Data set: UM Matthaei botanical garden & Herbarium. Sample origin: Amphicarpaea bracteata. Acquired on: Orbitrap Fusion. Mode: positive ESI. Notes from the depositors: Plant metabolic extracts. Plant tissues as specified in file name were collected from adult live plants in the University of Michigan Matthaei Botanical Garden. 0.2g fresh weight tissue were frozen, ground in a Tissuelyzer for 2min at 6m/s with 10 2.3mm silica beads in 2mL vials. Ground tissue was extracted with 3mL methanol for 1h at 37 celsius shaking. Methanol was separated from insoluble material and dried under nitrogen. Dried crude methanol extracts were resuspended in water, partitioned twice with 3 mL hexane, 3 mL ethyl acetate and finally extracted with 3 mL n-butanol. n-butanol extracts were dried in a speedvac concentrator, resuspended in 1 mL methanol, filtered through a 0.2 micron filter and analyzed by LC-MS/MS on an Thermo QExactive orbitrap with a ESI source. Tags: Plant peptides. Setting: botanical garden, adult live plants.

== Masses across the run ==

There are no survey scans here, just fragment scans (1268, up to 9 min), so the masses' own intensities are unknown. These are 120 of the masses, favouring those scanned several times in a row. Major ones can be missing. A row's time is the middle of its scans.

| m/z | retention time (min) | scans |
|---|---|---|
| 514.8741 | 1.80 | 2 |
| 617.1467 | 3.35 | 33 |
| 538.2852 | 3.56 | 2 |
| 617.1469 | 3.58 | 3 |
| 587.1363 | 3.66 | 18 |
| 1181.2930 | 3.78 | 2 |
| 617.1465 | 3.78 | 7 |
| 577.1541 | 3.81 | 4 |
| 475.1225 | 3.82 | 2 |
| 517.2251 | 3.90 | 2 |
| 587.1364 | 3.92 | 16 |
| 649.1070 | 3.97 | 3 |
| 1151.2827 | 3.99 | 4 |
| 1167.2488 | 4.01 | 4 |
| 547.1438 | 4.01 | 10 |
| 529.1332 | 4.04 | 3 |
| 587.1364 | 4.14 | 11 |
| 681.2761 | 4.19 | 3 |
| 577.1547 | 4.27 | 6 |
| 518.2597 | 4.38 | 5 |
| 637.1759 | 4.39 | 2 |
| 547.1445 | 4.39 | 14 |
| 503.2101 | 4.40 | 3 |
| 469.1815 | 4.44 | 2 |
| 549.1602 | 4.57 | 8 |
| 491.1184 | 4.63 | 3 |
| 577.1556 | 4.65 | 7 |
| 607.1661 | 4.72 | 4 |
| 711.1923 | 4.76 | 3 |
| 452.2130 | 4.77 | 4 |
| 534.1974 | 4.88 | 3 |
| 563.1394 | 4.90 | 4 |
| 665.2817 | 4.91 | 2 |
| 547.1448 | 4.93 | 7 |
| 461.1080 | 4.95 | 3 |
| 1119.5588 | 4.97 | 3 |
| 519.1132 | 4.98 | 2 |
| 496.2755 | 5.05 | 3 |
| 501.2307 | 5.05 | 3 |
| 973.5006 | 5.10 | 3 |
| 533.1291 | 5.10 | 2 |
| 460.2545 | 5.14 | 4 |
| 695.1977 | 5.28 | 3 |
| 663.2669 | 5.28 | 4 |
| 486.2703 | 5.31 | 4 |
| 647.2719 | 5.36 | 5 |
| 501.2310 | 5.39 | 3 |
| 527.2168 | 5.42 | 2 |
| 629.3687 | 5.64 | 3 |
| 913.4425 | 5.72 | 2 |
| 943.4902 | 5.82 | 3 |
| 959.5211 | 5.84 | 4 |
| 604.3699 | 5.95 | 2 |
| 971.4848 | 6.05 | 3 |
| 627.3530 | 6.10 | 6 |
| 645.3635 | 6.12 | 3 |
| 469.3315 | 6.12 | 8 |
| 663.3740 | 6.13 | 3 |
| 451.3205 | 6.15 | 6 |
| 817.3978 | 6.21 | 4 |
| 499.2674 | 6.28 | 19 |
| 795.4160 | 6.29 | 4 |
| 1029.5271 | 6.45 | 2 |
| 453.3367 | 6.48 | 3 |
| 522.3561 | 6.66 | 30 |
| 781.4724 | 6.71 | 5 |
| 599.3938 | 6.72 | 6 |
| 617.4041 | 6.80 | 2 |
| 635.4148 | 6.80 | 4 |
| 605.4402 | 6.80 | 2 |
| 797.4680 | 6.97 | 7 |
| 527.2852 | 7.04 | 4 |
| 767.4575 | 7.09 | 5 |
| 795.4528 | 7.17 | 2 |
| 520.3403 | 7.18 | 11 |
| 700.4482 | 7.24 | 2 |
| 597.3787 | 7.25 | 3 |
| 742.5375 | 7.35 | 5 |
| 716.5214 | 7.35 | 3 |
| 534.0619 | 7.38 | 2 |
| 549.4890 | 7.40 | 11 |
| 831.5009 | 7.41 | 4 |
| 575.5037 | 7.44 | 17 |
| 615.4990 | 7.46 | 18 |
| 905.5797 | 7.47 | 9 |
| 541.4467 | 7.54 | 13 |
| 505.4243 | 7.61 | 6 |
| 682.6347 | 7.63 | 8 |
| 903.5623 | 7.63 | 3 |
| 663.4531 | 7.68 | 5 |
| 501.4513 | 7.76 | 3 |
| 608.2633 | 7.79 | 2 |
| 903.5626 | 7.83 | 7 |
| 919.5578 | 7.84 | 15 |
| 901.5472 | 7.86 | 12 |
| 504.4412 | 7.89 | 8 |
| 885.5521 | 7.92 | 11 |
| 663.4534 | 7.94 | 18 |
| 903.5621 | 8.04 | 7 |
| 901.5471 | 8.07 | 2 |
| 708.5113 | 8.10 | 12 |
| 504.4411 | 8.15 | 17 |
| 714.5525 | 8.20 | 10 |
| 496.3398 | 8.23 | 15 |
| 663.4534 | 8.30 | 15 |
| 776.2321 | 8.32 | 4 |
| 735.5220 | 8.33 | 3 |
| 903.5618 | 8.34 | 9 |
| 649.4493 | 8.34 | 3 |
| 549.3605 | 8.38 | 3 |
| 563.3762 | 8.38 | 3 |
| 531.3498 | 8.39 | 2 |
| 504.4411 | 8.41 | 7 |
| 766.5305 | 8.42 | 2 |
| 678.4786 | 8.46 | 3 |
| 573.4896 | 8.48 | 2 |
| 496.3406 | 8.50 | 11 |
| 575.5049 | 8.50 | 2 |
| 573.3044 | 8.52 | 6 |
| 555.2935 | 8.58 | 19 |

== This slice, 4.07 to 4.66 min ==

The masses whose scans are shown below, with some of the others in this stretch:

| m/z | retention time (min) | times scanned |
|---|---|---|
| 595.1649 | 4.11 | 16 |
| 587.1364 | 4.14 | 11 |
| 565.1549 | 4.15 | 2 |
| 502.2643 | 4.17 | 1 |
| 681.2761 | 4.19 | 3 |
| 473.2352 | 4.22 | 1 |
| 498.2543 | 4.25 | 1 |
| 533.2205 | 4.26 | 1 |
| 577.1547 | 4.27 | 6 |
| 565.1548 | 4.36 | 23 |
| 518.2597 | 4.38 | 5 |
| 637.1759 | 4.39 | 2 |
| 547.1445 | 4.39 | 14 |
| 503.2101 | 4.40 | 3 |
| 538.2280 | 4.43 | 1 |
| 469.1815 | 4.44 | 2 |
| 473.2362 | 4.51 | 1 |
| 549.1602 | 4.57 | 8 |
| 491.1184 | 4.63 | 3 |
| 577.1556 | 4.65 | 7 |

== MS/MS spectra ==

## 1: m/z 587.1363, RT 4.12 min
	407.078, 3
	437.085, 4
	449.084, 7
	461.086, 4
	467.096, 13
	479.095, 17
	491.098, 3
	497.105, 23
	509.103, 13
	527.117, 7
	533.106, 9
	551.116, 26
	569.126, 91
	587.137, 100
Formula C26H28O14, ion [M+Na]+. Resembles Schaftoside (O=c1cc(-c2ccc(O)cc2)oc2c(C3OCC(O)C(O)C3O)c(O)c(C3OC(CO)C(O)C(O)C3O)c(O)c12) but not peak for peak; possibly an isomer. Alternative with the same formula: Isoschaftoside (O=c1cc(-c2ccc(O)cc2)oc2c(C3OC(CO)C(O)C(O)C3O)c(O)c(C3OCC(O)C(O)C3O)c(O)c12).
Peaks:
- 407.078 = C13H20NaO13+
- 497.105 = C23H22NaO11+
- 509.103 = C24H22NaO11+
- 527.117 = C24H24NaO12+
- 569.126 = C26H26NaO13+
- 587.137 = C26H28NaO14+ (precursor)

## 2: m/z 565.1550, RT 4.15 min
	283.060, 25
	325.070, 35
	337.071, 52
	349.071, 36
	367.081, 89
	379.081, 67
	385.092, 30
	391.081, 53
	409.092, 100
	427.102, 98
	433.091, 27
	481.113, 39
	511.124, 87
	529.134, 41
Level 2: Isoschaftoside | C26H28O14 | [M+H]+ | O=c1cc(-c2ccc(O)cc2)oc2c(C3OC(CO)C(O)C(O)C3O)c(O)c(C3OCC(O)C(O)C3O)c(O)c12 Alternative with the same formula: Schaftoside (O=c1cc(-c2ccc(O)cc2)oc2c(C3OCC(O)C(O)C3O)c(O)c(C3OC(CO)C(O)C(O)C3O)c(O)c12).
Peaks:
- 325.070 = C18H13O6+
- 337.071 = C19H13O6+
- 367.081 = C20H15O7+
- 385.092 = C20H17O8+
- 427.102 = C22H19O9+
- 433.091 = C24H17O8+
- 481.113 = C25H21O10+
- 511.124 = C26H23O11+
- 529.134 = C26H25O12+

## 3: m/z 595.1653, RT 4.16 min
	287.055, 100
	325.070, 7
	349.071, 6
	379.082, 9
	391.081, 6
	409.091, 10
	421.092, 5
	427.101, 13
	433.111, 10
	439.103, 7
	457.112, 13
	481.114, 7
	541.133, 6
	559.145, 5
The ion is C27H31O15+. (p = 1.00).
Peaks:
- 287.055 = C15H11O6+
- 325.070 = C18H13O6+
- 427.101 = C22H19O9+
- 433.111 = C21H21O10+
- 457.112 = C23H21O10+
- 481.114 = C25H21O10+
- 541.133 = C27H25O12+
- 559.145 = C27H27O13+

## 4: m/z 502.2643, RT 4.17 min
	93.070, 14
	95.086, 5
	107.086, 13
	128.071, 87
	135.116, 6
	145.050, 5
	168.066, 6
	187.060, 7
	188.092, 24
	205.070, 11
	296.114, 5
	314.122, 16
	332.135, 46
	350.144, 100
Ion formula probably C24H40NO10+. (p = 0.70).
Peaks:
- 93.070 = C7H9+
- 95.086 = C7H11+
- 107.086 = C8H11+
- 128.071 = C6H10NO2+
- 135.116 = C10H15+
- 145.050 = C6H9O4+
- 168.066 = C8H10NO3+
- 187.060 = C8H11O5+
- 188.092 = C8H14NO4+
- 205.070 = C8H13O6+
- 296.114 = C14H18NO6+
- 314.122 = C14H20NO7+
- 332.135 = C14H22NO8+
- 350.144 = C14H24NO9+

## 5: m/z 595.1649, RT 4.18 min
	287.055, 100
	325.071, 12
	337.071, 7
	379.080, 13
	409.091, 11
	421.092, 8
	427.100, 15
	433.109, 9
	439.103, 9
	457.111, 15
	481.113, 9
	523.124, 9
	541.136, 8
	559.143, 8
Tentative: Vicenin 2 (C27H30O15, [M+H]+), O=c1cc(-c2ccc(O)cc2)oc2c(C3OC(CO)C(O)C(O)C3O)c(O)c(C3OC(CO)C(O)C(O)C3O)c(O)c12, or a close isomer. Compound class: Phenylpropanoids and polyketides > Flavonoids.
Peaks:
- 287.055 = C15H11O6+
- 325.071 = C18H13O6+
- 337.071 = C19H13O6+
- 427.100 = C22H19O9+
- 457.111 = C23H21O10+
- 481.113 = C25H21O10+
- 523.124 = C27H23O11+
- 541.136 = C27H25O12+
- 559.143 = C27H27O13+

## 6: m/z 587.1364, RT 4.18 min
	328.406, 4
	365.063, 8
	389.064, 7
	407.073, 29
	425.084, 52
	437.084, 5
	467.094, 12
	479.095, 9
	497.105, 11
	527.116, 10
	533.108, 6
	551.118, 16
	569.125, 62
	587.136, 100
Ion C26H28NaO14+, likely [M+Na]+ of C26H28O14; structure open. (p = 0.97). Class: Flavonoids.
Possible structures for C26H28O14 [M+Na]+ (probability):
- O=c1cc(-c2ccc(O)cc2)oc2cc(OC3OC(CO)C(O)C(O)C3O)c(C3OCC(O)C(O)C3O)c(O)c12: 19%
- Schaftoside, O=c1cc(-c2ccc(O)cc2)oc2c(C3OCC(O)C(O)C3O)c(O)c(C3OC(CO)C(O)C(O)C3O)c(O)c12: 11%
- Isoschaftoside, O=c1cc(-c2ccc(O)cc2)oc2c(C3OC(CO)C(O)C(O)C3O)c(O)c(C3OCC(O)C(O)C3O)c(O)c12: 8%
- O=c1cc(-c2ccc(OC3OC(CO)C(O)C(O)C3O)cc2)oc2cc(O)c(C3OCC(O)C(O)C3O)c(O)c12: 3%
- O=c1c(C2OCC(O)C(O)C2O)c(-c2ccc(O)cc2)oc2cc(O)c(C3OC(CO)C(O)C(O)C3O)c(O)c12: 3%
- something else: 56%
Peaks:
- 365.063 = C18H14NaO7+
- 389.064 = C20H14NaO7+
- 407.073 = C20H16NaO8+
- 425.084 = C20H18NaO9+
- 437.084 = C21H18NaO9+
- 467.094 = C22H20NaO10+
- 497.105 = C23H22NaO11+
- 527.116 = C24H24NaO12+
- 569.125 = C26H26NaO13+
- 587.136 = C26H28NaO14+ (precursor)

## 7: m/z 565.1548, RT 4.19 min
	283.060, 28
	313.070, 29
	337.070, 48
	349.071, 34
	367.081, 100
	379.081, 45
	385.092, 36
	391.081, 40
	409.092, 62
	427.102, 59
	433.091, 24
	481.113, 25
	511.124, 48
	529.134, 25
[M+H]+ of C26H28O14. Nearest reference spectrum Isoschaftoside, O1CC(O)C(O)C(O)C1c1c(O)c(C2OC(CO)C(O)C(O)C2O)c2oc(-c3ccc(O)cc3)cc(=O)c2c1O; the fit is partial, so an isomer is as likely. The spectrum does not separate it from Schaftoside (O=c1cc(-c2ccc(O)cc2)oc2c(C3OCC(O)C(O)C3O)c(O)c(C3OC(CO)C(O)C(O)C3O)c(O)c12). Compound class: Phenylpropanoids and polyketides / Flavonoids.
Peaks:
- 337.070 = C19H13O6+
- 367.081 = C20H15O7+
- 385.092 = C20H17O8+
- 427.102 = C22H19O9+
- 433.091 = C24H17O8+
- 481.113 = C25H21O10+
- 511.124 = C26H23O11+
- 529.134 = C26H25O12+

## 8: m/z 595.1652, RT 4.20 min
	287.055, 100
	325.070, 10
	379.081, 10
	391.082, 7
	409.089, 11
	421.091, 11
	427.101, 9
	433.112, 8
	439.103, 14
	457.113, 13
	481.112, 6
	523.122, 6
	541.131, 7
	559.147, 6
The ion is C27H31O15+. (p = 1.00).
Peaks:
- 287.055 = C15H11O6+
- 325.070 = C18H13O6+
- 427.101 = C22H19O9+
- 433.112 = C21H21O10+
- 457.113 = C23H21O10+
- 481.112 = C25H21O10+
- 523.122 = C27H23O11+
- 541.131 = C27H25O12+
- 559.147 = C27H27O13+

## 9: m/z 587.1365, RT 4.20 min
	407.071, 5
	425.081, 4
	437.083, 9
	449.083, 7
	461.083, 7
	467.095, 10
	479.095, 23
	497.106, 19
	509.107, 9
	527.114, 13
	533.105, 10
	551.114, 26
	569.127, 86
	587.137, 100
C26H28O14, [M+Na]+: Schaftoside or an isomer (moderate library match). c1(-c2cc(=O)c3c(O)c(C4OC(CO)C(O)C(O)C4O)c(O)c(C4OCC(O)C(O)C4O)c3o2)ccc(O)cc1 The isomer Isoschaftoside (O=c1cc(-c2ccc(O)cc2)oc2c(C3OC(CO)C(O)C(O)C3O)c(O)c(C3OCC(O)C(O)C3O)c(O)c12) fits about as well. Belongs to Phenylpropanoids and polyketides > Flavonoids.
Peaks:
- 437.083 = C21H18NaO9+
- 449.083 = C22H18NaO9+
- 467.095 = C22H20NaO10+
- 527.114 = C24H24NaO12+
- 569.127 = C26H26NaO13+
- 587.137 = C26H28NaO14+ (precursor)

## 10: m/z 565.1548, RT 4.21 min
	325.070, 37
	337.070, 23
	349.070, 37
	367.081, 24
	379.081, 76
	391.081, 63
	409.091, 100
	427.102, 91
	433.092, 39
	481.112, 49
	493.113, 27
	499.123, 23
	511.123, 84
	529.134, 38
Putatively Isoschaftoside (C26H28O14, [M+H]+): O=c1cc(-c2ccc(O)cc2)oc2c(C3OC(CO)C(O)C(O)C3O)c(O)c(C3OCC(O)C(O)C3O)c(O)c12 Alternative with the same formula: Schaftoside (O=c1cc(-c2ccc(O)cc2)oc2c(C3OCC(O)C(O)C3O)c(O)c(C3OC(CO)C(O)C(O)C3O)c(O)c12). Belongs to Phenylpropanoids and polyketides > Flavonoids.
Peaks:
- 325.070 = C18H13O6+
- 337.070 = C19H13O6+
- 367.081 = C20H15O7+
- 427.102 = C22H19O9+
- 433.092 = C24H17O8+
- 481.112 = C25H21O10+
- 493.113 = C26H21O10+
- 499.123 = C25H23O11+
- 511.123 = C26H23O11+
- 529.134 = C26H25O12+

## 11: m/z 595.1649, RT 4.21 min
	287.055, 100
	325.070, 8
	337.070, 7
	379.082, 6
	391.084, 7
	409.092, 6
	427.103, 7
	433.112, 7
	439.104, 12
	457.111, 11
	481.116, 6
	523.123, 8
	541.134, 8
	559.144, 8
The ion is C27H31O15+. (p = 1.00).
Peaks:
- 287.055 = C15H11O6+
- 325.070 = C18H13O6+
- 337.070 = C19H13O6+
- 427.103 = C22H19O9+
- 433.112 = C21H21O10+
- 457.111 = C23H21O10+
- 481.116 = C25H21O10+
- 523.123 = C27H23O11+
- 541.134 = C27H25O12+
- 559.144 = C27H27O13+

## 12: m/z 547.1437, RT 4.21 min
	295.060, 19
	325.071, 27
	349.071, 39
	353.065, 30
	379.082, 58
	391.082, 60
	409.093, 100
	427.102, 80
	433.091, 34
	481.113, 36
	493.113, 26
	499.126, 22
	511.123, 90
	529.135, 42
The ion is C26H27O13+. (p = 1.00). Class: Flavonoids.
Peaks:
- 295.060 = C17H11O5+
- 325.071 = C18H13O6+
- 349.071 = C20H13O6+
- 353.065 = C19H13O7+
- 379.082 = C21H15O7+
- 409.093 = C22H17O8+
- 427.102 = C22H19O9+
- 433.091 = C24H17O8+
- 481.113 = C25H21O10+
- 493.113 = C26H21O10+
- 499.126 = C25H23O11+
- 511.123 = C26H23O11+
- 529.135 = C26H25O12+

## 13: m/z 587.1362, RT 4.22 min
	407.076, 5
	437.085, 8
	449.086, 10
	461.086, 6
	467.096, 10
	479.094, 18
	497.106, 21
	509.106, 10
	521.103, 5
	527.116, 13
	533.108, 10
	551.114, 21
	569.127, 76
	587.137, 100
C26H28O14, [M+Na]+: Schaftoside or an isomer (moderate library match). O=c1cc(-c2ccc(O)cc2)oc2c(C3OCC(O)C(O)C3O)c(O)c(C3OC(CO)C(O)C(O)C3O)c(O)c12 The spectrum does not separate it from Isoschaftoside (O=c1cc(-c2ccc(O)cc2)oc2c(C3OC(CO)C(O)C(O)C3O)c(O)c(C3OCC(O)C(O)C3O)c(O)c12). Belongs to Phenylpropanoids and polyketides > Flavonoids.
Peaks:
- 407.076 = C20H16NaO8+
- 479.094 = C23H20NaO10+
- 527.116 = C24H24NaO12+
- 569.127 = C26H26NaO13+
- 587.137 = C26H28NaO14+ (precursor)

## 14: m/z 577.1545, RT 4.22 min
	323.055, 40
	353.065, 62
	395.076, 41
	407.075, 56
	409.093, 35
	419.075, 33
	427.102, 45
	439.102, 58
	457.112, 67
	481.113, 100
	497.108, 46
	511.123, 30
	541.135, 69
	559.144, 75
The ion is C27H29O14+. (p = 1.00).
Possible structures for C27H30O15 [M+H-H2O]+ (probability):
- Vicenin 2, O=c1cc(-c2ccc(O)cc2)oc2c(C3OC(CO)C(O)C(O)C3O)c(O)c(C3OC(CO)C(O)C(O)C3O)c(O)c12: 20%
- O=c1c(-c2ccc(O)cc2)coc2c(C3OC(CO)C(O)C(O)C3O)c(O)c(C3OC(CO)C(O)C(O)C3O)c(O)c12: 6%
- something else: 74%
Peaks:
- 323.055 = C18H11O6+
- 353.065 = C19H13O7+
- 395.076 = C21H15O8+
- 409.093 = C22H17O8+
- 427.102 = C22H19O9+
- 439.102 = C23H19O9+
- 457.112 = C23H21O10+
- 481.113 = C25H21O10+
- 497.108 = C25H21O11+
- 511.123 = C26H23O11+
- 541.135 = C27H25O12+
- 559.144 = C27H27O13+

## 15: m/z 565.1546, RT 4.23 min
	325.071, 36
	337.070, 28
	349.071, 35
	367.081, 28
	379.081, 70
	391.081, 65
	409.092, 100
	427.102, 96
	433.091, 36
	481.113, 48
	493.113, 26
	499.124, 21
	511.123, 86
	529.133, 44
Isoschaftoside, C26H28O14, [M+H]+, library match (level 2). SMILES O=c1cc(-c2ccc(O)cc2)oc2c(C3OC(CO)C(O)C(O)C3O)c(O)c(C3OCC(O)C(O)C3O)c(O)c12 Alternative with the same formula: Schaftoside (O=c1cc(-c2ccc(O)cc2)oc2c(C3OCC(O)C(O)C3O)c(O)c(C3OC(CO)C(O)C(O)C3O)c(O)c12).
Peaks:
- 325.071 = C18H13O6+
- 337.070 = C19H13O6+
- 367.081 = C20H15O7+
- 427.102 = C22H19O9+
- 433.091 = C24H17O8+
- 481.113 = C25H21O10+
- 493.113 = C26H21O10+
- 499.124 = C25H23O11+
- 511.123 = C26H23O11+
- 529.133 = C26H25O12+

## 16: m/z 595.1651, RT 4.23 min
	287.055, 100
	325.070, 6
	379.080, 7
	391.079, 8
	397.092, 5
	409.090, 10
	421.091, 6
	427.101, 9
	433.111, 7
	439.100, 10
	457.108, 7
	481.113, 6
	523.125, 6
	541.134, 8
The ion is C27H31O15+. (p = 1.00).
Peaks:
- 287.055 = C15H11O6+
- 325.070 = C18H13O6+
- 397.092 = C21H17O8+
- 427.101 = C22H19O9+
- 433.111 = C21H21O10+
- 481.113 = C25H21O10+
- 523.125 = C27H23O11+
- 541.134 = C27H25O12+

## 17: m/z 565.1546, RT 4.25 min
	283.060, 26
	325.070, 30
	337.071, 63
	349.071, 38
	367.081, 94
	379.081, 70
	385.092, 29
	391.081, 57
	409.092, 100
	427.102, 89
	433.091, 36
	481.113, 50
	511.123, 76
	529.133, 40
Level 2: Isoschaftoside | C26H28O14 | [M+H]+ | OC1C(O)C(CO)OC(c2c(O)c(C3OCC(O)C(O)C3O)c(O)c3c(=O)cc(-c4ccc(O)cc4)oc23)C1O Alternative with the same formula: Schaftoside (O=c1cc(-c2ccc(O)cc2)oc2c(C3OCC(O)C(O)C3O)c(O)c(C3OC(CO)C(O)C(O)C3O)c(O)c12). Class: Phenylpropanoids and polyketides / Flavonoids.
Peaks:
- 325.070 = C18H13O6+
- 337.071 = C19H13O6+
- 367.081 = C20H15O7+
- 427.102 = C22H19O9+
- 433.091 = C24H17O8+
- 481.113 = C25H21O10+
- 511.123 = C26H23O11+
- 529.133 = C26H25O12+

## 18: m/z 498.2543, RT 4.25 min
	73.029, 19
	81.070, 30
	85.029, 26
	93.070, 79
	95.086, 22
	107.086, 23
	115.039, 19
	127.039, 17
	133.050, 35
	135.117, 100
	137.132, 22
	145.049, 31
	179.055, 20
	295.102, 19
Ion C21H40NO12+, likely [M+NH4]+ of C21H36O12; structure open. (p = 0.99).
Peaks:
- 73.029 = C3H5O2+
- 81.070 = C6H9+
- 85.029 = C4H5O2+
- 93.070 = C7H9+
- 95.086 = C7H11+
- 107.086 = C8H11+
- 115.039 = C5H7O3+
- 127.039 = C6H7O3+
- 133.050 = C5H9O4+
- 135.117 = C10H15+
- 137.132 = C10H17+
- 145.049 = C6H9O4+
- 179.055 = C6H11O6+
- 295.102 = C11H19O9+

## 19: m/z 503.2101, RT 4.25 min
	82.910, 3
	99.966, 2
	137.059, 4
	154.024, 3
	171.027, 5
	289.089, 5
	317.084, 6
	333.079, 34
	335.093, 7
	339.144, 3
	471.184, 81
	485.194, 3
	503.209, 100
Ion C21H36NaO12+, likely [M+Na]+ of C21H36O12; structure open. (p = 0.98).
Peaks:
- 137.059 = C8H9O2+
- 171.027 = C5H8NaO5+
- 289.089 = C10H18NaO8+
- 317.084 = C11H18NaO9+
- 333.079 = C11H18NaO10+
- 335.093 = C11H20NaO10+
- 471.184 = C20H32NaO11+
- 503.209 = C21H36NaO12+ (precursor)

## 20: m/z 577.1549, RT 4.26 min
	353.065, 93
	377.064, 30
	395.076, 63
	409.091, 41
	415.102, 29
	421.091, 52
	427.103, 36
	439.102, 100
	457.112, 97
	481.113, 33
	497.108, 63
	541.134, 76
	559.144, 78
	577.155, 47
The ion is C27H29O14+. (p = 1.00).
Possible structures for C27H30O15 [M+H-H2O]+ (probability):
- Vicenin 2, O=c1cc(-c2ccc(O)cc2)oc2c(C3OC(CO)C(O)C(O)C3O)c(O)c(C3OC(CO)C(O)C(O)C3O)c(O)c12: 20%
- O=c1c(-c2ccc(O)cc2)coc2c(C3OC(CO)C(O)C(O)C3O)c(O)c(C3OC(CO)C(O)C(O)C3O)c(O)c12: 6%
- something else: 74%
Peaks:
- 353.065 = C19H13O7+
- 395.076 = C21H15O8+
- 409.091 = C22H17O8+
- 415.102 = C21H19O9+
- 427.103 = C22H19O9+
- 439.102 = C23H19O9+
- 457.112 = C23H21O10+
- 481.113 = C25H21O10+
- 497.108 = C25H21O11+
- 541.134 = C27H25O12+
- 559.144 = C27H27O13+
- 577.155 = C27H29O14+ (precursor)

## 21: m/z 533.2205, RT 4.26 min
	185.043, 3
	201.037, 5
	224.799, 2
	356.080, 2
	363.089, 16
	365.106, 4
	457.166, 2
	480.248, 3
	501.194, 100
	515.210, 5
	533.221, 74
Ion C22H38NaO13+, likely [M+Na]+ of C22H38O13; structure open. (p = 0.97).
Peaks:
- 201.037 = C6H10NaO6+
- 363.089 = C12H20NaO11+
- 501.194 = C21H34NaO12+
- 515.210 = C22H36NaO12+
- 533.221 = C22H38NaO13+ (precursor)

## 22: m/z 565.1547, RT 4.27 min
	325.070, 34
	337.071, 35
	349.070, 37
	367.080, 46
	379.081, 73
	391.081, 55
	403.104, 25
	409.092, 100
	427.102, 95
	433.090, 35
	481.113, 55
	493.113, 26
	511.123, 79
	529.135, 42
Neutral formula C26H28O14 ([M+H]+); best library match Isoschaftoside, SMILES O=c1cc(-c2ccc(O)cc2)oc2c(C3OC(CO)C(O)C(O)C3O)c(O)c(C3OCC(O)C(O)C3O)c(O)c12. Could also be Schaftoside (O=c1cc(-c2ccc(O)cc2)oc2c(C3OCC(O)C(O)C3O)c(O)c(C3OC(CO)C(O)C(O)C3O)c(O)c12). Belongs to Flavonoids.
Peaks:
- 325.070 = C18H13O6+
- 337.071 = C19H13O6+
- 367.080 = C20H15O7+
- 427.102 = C22H19O9+
- 433.090 = C24H17O8+
- 481.113 = C25H21O10+
- 493.113 = C26H21O10+
- 511.123 = C26H23O11+
- 529.135 = C26H25O12+

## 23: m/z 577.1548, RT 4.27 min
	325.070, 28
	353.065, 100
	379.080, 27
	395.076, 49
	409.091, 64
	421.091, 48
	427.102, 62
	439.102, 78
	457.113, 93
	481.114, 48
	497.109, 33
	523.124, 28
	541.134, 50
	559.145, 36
The ion is C27H29O14+. (p = 1.00).
Possible structures for C27H30O15 [M+H-H2O]+ (probability):
- Vicenin 2, O=c1cc(-c2ccc(O)cc2)oc2c(C3OC(CO)C(O)C(O)C3O)c(O)c(C3OC(CO)C(O)C(O)C3O)c(O)c12: 20%
- O=c1c(-c2ccc(O)cc2)coc2c(C3OC(CO)C(O)C(O)C3O)c(O)c(C3OC(CO)C(O)C(O)C3O)c(O)c12: 6%
- something else: 74%
Peaks:
- 325.070 = C18H13O6+
- 353.065 = C19H13O7+
- 379.080 = C21H15O7+
- 395.076 = C21H15O8+
- 409.091 = C22H17O8+
- 427.102 = C22H19O9+
- 439.102 = C23H19O9+
- 457.113 = C23H21O10+
- 481.114 = C25H21O10+
- 497.109 = C25H21O11+
- 523.124 = C27H23O11+
- 541.134 = C27H25O12+
- 559.145 = C27H27O13+

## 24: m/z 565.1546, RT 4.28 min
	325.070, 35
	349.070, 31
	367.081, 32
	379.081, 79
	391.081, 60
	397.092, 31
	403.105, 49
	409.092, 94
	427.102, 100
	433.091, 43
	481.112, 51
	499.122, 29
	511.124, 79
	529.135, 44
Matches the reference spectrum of Isoschaftoside. Formula C26H28O14, ion [M+H]+, structure O=c1cc(-c2ccc(O)cc2)oc2c(C3OC(CO)C(O)C(O)C3O)c(O)c(C3OCC(O)C(O)C3O)c(O)c12. Compound class: Phenylpropanoids and polyketides / Flavonoids.
Peaks:
- 325.070 = C18H13O6+
- 367.081 = C20H15O7+
- 397.092 = C21H17O8+
- 427.102 = C22H19O9+
- 433.091 = C24H17O8+
- 481.112 = C25H21O10+
- 499.122 = C25H23O11+
- 511.124 = C26H23O11+
- 529.135 = C26H25O12+

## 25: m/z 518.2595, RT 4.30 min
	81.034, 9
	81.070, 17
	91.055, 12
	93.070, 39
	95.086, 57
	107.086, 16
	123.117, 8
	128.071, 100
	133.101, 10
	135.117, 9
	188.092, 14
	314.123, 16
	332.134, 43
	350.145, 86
Ion formula probably C24H40NO11+. (p = 0.65).
Peaks:
- 81.034 = C5H5O+
- 81.070 = C6H9+
- 91.055 = C7H7+
- 93.070 = C7H9+
- 95.086 = C7H11+
- 107.086 = C8H11+
- 123.117 = C9H15+
- 128.071 = C6H10NO2+
- 133.101 = C10H13+
- 135.117 = C10H15+
- 188.092 = C8H14NO4+
- 314.123 = C14H20NO7+
- 332.134 = C14H22NO8+
- 350.145 = C14H24NO9+

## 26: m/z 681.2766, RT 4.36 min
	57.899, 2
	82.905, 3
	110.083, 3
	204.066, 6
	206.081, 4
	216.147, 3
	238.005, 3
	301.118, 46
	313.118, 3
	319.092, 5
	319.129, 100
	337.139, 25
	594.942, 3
Ion formula probably C33H45O15+. Another ion of the same compound would help confirm this. Much of the strong signal is not assigned to this ion.

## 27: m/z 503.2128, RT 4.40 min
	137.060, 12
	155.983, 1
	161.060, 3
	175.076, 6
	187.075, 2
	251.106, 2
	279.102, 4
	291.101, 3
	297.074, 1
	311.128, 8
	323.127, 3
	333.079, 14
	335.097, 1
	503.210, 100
Ion C21H36NaO12+, likely [M+Na]+ of C21H36O12; structure open. This scan alone may not settle the call. (p = 0.85).
Peaks:
- 137.060 = C8H9O2+
- 161.060 = C10H9O2+
- 175.076 = C11H11O2+
- 187.075 = C12H11O2+
- 251.106 = C17H15O2+
- 333.079 = C11H18NaO10+
- 503.210 = C21H36NaO12+ (precursor)

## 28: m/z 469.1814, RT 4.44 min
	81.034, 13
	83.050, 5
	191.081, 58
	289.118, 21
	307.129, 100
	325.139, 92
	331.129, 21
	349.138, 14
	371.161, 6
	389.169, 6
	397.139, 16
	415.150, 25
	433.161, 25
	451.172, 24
Ion formula probably C21H29N2O10+. (p = 0.85).
Peaks:
- 81.034 = C5H5O+
- 83.050 = C5H7O+
- 191.081 = C10H11N2O2+
- 289.118 = C15H17N2O4+
- 307.129 = C15H19N2O5+
- 325.139 = C15H21N2O6+
- 331.129 = C17H19N2O5+
- 349.138 = C17H21N2O6+
- 371.161 = C20H23N2O5+
- 389.169 = C20H25N2O6+
- 397.139 = C21H21N2O6+
- 415.150 = C21H23N2O7+
- 433.161 = C21H25N2O8+
- 451.172 = C21H27N2O9+

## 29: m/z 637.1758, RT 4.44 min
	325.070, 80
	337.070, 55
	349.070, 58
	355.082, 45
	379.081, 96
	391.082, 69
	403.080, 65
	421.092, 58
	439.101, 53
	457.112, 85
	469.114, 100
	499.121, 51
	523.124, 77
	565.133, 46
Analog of 5,7-dihydroxy-3-(4-hydroxyphenyl)-6,8-bis[3,4,5-trihydroxy-6-(hydroxymethyl)oxan-2-yl]chromen-4-one (O=c1c(-c2ccc(O)cc2)coc2c(C3OC(CO)C(O)C(O)C3O)c(O)c(C3OC(CO)C(O)C(O)C3O)c(O)c12); mass difference +42.0106, +C2H2O. That gives C29H32O16 ([M+H]+). Treat the relationship as a lead only.
Peaks:
- 325.070 = C18H13O6+
- 337.070 = C19H13O6+
- 349.070 = C20H13O6+
- 355.082 = C19H15O7+
- 379.081 = C21H15O7+
- 439.101 = C23H19O9+
- 457.112 = C23H21O10+
- 469.114 = C24H21O10+
- 499.121 = C25H23O11+
- 523.124 = C27H23O11+
- 565.133 = C29H25O12+

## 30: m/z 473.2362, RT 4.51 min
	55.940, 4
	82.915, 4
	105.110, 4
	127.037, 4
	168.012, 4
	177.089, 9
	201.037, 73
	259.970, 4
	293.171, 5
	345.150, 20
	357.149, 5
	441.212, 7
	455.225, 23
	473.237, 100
Ion formula probably C21H38NaO10+. (p = 0.71).
Peaks:
- 127.037 = C4H8NaO3+
- 177.089 = C9H14NaO2+
- 201.037 = C6H10NaO6+
- 293.171 = C15H26NaO4+
- 345.150 = C14H26NaO8+
- 441.212 = C20H34NaO9+
- 455.225 = C21H36NaO9+
- 473.237 = C21H38NaO10+ (precursor)

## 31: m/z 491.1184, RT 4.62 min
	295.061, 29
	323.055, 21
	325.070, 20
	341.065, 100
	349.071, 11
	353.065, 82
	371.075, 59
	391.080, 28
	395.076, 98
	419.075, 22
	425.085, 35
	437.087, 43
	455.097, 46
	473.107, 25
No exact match. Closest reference: Swertiajaponin, COc1cc2oc(-c3ccc(O)c(O)c3)cc(=O)c2c(O)c1C1OC(CO)C(O)C(O)C1O ([M+H]+ 463.1235), shifted by +27.9949 (+CO). Formula C23H22O12, [M+H]+. Treat the relationship as a lead only.
Peaks:
- 323.055 = C18H11O6+
- 325.070 = C18H13O6+
- 341.065 = C18H13O7+
- 353.065 = C19H13O7+
- 371.075 = C19H15O8+
- 391.080 = C22H15O7+
- 395.076 = C21H15O8+
- 419.075 = C23H15O8+
- 425.085 = C22H17O9+
- 437.087 = C23H17O9+
- 455.097 = C23H19O10+
- 473.107 = C23H21O11+

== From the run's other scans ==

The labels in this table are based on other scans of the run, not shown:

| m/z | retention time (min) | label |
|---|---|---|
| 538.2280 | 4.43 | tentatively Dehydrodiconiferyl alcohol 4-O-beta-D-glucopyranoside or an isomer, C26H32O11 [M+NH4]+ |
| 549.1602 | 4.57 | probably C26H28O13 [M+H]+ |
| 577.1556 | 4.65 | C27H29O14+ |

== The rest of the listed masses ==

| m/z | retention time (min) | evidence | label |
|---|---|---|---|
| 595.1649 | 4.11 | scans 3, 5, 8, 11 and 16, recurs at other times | tentatively Vicenin 2 or an isomer, C27H30O15 [M+H]+ (perhaps background, or a peak's tail) |
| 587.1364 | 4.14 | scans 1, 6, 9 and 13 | tentatively Schaftoside or an isomer, C26H28O14 [M+Na]+ |
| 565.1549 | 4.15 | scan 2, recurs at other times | putatively Isoschaftoside or an isomer, C26H28O14 [M+H]+ (perhaps background, or a peak's tail) |
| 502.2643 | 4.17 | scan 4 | tentatively C24H40NO10+ |
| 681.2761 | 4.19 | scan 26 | tentatively C33H45O15+ (the spectrum may be mixed) |
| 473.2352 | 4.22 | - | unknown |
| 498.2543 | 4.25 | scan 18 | probably C21H36O12 [M+NH4]+ |
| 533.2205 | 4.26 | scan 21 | probably C22H38O13 [M+Na]+ |
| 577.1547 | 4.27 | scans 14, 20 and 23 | C27H29O14+ |
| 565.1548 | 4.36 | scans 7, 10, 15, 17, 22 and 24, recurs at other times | putatively Isoschaftoside or an isomer, C26H28O14 [M+H]+ (perhaps background, or a peak's tail) |
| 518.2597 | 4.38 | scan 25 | tentatively C24H40NO11+ |
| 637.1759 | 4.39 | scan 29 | probably C29H32O16 [M+H]+ |
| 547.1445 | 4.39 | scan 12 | C26H27O13+ |
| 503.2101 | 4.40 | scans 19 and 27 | probably C21H36O12 [M+Na]+ |
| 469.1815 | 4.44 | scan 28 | tentatively C21H29N2O10+ |
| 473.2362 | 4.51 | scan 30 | tentatively C21H38NaO10+ |
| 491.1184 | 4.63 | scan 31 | probably C23H22O12 [M+H]+ |